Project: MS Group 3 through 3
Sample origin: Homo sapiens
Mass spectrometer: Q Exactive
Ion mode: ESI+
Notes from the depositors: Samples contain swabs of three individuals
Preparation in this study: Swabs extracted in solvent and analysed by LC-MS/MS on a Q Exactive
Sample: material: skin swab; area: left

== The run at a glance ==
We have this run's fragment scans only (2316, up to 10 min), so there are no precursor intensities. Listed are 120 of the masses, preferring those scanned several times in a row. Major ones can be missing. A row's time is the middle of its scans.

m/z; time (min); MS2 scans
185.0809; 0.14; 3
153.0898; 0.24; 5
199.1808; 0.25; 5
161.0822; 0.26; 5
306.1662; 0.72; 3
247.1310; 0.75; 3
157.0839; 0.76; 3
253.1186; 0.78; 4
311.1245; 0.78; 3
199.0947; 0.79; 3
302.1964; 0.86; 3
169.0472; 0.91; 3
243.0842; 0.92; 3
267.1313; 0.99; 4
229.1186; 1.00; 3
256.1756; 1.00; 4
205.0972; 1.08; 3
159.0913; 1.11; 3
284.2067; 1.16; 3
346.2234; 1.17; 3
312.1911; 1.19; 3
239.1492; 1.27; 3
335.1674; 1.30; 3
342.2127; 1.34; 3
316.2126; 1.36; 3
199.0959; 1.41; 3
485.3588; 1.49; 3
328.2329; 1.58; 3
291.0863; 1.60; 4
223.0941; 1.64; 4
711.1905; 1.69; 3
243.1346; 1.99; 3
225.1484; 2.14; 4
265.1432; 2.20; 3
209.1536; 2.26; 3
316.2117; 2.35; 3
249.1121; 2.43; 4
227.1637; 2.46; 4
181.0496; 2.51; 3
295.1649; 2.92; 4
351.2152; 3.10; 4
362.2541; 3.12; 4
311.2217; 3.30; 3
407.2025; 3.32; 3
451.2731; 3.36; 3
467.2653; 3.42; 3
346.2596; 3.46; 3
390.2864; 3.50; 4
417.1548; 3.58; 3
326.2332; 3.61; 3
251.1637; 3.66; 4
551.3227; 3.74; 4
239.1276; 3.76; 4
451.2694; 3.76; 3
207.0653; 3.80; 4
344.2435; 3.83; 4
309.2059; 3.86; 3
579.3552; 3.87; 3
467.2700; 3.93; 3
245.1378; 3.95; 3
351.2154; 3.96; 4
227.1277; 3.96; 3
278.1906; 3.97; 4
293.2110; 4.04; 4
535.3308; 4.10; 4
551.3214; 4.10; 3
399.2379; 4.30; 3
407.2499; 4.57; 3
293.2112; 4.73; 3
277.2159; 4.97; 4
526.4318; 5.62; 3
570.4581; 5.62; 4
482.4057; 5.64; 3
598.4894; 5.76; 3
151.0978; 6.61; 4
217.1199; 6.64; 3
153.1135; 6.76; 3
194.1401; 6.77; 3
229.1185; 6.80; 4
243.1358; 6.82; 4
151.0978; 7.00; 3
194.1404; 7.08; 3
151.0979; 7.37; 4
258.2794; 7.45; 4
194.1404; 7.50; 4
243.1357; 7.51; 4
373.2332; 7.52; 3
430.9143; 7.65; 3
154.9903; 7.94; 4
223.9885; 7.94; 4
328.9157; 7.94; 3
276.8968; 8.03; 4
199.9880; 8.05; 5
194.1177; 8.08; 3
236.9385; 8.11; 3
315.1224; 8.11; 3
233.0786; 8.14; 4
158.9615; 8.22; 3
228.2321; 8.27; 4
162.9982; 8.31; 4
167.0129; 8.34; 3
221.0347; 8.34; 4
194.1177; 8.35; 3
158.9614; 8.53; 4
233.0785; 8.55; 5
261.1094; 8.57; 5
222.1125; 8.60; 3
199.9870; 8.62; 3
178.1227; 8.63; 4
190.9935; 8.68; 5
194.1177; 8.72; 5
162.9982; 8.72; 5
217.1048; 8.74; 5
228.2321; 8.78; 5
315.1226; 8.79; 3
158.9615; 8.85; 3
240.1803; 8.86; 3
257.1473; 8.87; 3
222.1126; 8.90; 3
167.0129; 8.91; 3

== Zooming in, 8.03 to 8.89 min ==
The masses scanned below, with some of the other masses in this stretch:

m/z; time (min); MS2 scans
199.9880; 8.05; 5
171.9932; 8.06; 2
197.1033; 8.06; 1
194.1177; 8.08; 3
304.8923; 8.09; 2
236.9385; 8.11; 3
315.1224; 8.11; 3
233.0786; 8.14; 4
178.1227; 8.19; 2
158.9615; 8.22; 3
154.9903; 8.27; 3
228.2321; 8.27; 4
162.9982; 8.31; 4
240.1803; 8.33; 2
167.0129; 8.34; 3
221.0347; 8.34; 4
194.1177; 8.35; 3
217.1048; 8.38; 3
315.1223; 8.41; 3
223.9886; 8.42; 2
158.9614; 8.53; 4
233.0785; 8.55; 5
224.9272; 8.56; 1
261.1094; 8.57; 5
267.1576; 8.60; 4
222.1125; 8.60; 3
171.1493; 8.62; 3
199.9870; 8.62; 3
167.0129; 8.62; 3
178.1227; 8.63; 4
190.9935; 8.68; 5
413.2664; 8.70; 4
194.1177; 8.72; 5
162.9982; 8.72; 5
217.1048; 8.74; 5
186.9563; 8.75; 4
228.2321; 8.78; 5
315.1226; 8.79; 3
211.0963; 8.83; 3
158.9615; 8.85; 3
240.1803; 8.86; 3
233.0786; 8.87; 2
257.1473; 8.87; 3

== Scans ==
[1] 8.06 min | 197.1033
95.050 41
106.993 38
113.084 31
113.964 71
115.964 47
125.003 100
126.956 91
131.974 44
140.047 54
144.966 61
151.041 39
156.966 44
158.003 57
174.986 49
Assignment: Ion formula probably C8H13N4O2+. This ion alone may not settle the call. Much of the strong signal is not assigned to this ion.

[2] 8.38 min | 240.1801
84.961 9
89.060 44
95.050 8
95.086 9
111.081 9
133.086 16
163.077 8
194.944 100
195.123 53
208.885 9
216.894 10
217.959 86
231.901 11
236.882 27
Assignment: Likely formula C10H22O5 ([M+NH4]+, ion C10H26NO5+). Much of the strong signal is not assigned to this ion.

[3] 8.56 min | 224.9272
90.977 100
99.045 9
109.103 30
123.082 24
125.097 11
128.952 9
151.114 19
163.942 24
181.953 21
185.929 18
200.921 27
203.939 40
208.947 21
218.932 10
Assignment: Likely inorganic or metal-containing ion. Estimated probability 0.80.

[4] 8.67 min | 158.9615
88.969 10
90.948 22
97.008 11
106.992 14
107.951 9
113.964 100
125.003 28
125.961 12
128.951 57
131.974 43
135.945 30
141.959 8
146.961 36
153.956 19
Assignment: Likely salt cluster ion. Estimated probability 0.80.

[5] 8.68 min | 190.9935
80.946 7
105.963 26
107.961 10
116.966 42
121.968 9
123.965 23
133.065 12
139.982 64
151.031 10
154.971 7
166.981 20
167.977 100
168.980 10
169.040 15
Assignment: Likely inorganic or metal-containing ion. Estimated probability 0.80.

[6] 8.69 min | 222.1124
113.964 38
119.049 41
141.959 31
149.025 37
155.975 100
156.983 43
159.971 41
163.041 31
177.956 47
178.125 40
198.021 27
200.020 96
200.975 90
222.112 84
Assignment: Ion formula C12H16NO3+; adduct and structure open. This scan alone may not settle the call. Much of the strong signal is not assigned to this ion.

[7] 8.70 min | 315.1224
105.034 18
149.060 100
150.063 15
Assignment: Likely Diethylene glycol dibenzoate, O=C(OCCOCCOC(=O)c1ccccc1)c1ccccc1 or a close isomer (C18H18O5, [M+H]+). Estimated probability 0.89.
Assigned peaks:
m/z 105.034 C7H5O+
m/z 149.060 C9H9O2+
Chance of each structure for C18H18O5 [M+H]+:
0.42 Diethylene glycol dibenzoate, O=C(OCCOCCOC(=O)c1ccccc1)c1ccccc1
0.58 other

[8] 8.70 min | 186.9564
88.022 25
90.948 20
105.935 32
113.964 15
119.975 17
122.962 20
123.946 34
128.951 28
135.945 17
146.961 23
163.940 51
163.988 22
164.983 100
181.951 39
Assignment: Likely inorganic or metal-containing ion. Estimated probability 0.80.

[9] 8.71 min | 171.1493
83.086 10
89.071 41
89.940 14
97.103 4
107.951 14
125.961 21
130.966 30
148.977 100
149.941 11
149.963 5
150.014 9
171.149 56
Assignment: Ion formula probably C9H19N2O+. The call may need more than this one scan. Much of the strong signal is not assigned to this ion.

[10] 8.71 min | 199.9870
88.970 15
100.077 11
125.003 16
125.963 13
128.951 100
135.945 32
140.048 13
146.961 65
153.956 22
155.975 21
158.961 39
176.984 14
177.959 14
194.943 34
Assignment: Likely inorganic or metal-containing ion. Estimated probability 0.80.

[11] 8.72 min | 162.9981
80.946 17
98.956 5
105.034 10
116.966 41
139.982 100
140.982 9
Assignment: Likely inorganic or metal-containing ion. Estimated probability 0.80.

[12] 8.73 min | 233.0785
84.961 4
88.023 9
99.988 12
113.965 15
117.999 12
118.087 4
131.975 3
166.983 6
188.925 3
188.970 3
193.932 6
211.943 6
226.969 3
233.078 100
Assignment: Likely inorganic or metal-containing ion. This scan alone may not settle the call. Estimated probability 0.78.

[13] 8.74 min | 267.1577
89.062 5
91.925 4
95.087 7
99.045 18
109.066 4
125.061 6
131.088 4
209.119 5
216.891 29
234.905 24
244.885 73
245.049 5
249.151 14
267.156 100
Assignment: Unassigned.

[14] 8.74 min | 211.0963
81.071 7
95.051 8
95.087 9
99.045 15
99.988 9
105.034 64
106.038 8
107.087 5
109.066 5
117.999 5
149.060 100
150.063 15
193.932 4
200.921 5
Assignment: [M+H]+ of C11H14O4; best candidate, uncertain: 2-(2-Hydroxyethoxy)ethyl benzoate, O=C(OCCOCCO)c1ccccc1. Estimated probability 0.54. Likely class: Benzene and substituted derivatives.
Assigned peaks:
m/z 99.045 C5H7O2+
m/z 105.034 C7H5O+
m/z 109.066 C7H9O+
m/z 149.060 C9H9O2+ (loss of C2H6O2)
Chance of each structure for C11H14O4 [M+H]+:
0.54 2-(2-Hydroxyethoxy)ethyl benzoate, O=C(OCCOCCO)c1ccccc1
0.46 other

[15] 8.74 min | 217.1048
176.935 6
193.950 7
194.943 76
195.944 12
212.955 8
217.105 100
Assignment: Likely inorganic or metal-containing ion. Estimated probability 0.80.

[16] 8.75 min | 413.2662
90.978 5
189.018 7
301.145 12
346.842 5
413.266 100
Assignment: Ion formula probably C24H38NaO4+.

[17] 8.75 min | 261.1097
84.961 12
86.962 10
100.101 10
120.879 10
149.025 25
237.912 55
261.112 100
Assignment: Likely inorganic or metal-containing ion. This scan alone may not settle the call. Estimated probability 0.78.

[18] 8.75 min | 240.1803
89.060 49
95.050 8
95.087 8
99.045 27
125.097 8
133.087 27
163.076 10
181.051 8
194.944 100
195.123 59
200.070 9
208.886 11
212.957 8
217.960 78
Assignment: Ion formula probably C10H26NO5+. Much of the strong signal is not assigned to this ion.

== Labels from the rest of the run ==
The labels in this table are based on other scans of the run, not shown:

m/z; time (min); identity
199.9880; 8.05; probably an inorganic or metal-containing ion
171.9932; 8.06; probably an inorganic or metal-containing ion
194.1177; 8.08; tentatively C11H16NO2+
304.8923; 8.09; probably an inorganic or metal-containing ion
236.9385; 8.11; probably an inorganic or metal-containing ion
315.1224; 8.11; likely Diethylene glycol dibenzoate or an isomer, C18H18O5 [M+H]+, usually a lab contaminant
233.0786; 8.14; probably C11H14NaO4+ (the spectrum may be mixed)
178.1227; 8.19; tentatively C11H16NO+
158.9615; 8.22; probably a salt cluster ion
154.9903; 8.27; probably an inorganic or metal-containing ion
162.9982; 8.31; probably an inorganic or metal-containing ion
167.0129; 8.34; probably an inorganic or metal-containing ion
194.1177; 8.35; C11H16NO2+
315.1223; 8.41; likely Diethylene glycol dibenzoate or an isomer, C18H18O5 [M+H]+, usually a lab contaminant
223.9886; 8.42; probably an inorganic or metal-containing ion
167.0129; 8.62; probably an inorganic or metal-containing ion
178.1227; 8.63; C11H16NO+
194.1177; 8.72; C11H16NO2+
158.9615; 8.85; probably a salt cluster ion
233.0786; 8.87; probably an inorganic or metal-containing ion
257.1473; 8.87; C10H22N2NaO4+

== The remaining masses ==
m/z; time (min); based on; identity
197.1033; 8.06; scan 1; tentatively C8H13N4O2+ (the spectrum may be mixed)
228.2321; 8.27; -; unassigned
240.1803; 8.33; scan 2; probably C10H22O5 [M+NH4]+ (the spectrum may be mixed)
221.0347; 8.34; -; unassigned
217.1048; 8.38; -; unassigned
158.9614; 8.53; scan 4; probably a salt cluster ion
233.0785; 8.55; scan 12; probably an inorganic or metal-containing ion
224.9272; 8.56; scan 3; probably an inorganic or metal-containing ion
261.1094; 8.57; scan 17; probably an inorganic or metal-containing ion
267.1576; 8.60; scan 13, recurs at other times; unassigned (perhaps background, or a peak's tail)
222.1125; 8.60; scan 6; probably C12H16NO3+ (the spectrum may be mixed)
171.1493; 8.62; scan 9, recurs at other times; tentatively C9H19N2O+ (the spectrum may be mixed) (perhaps background, or a peak's tail)
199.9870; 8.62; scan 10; probably an inorganic or metal-containing ion
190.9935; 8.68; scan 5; probably an inorganic or metal-containing ion
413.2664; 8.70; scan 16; tentatively C24H38NaO4+
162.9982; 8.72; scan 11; probably an inorganic or metal-containing ion
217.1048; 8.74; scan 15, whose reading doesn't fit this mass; unassigned
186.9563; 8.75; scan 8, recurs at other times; probably an inorganic or metal-containing ion (perhaps background, or a peak's tail)
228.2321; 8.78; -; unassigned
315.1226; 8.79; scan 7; likely Diethylene glycol dibenzoate or an isomer, C18H18O5 [M+H]+, usually a lab contaminant
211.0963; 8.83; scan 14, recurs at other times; tentatively 2-(2-Hydroxyethoxy)ethyl benzoate, C11H14O4 [M+H]+, usually a lab contaminant (perhaps background, or a peak's tail)
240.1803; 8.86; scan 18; tentatively C10H26NO5+ (the spectrum may be mixed)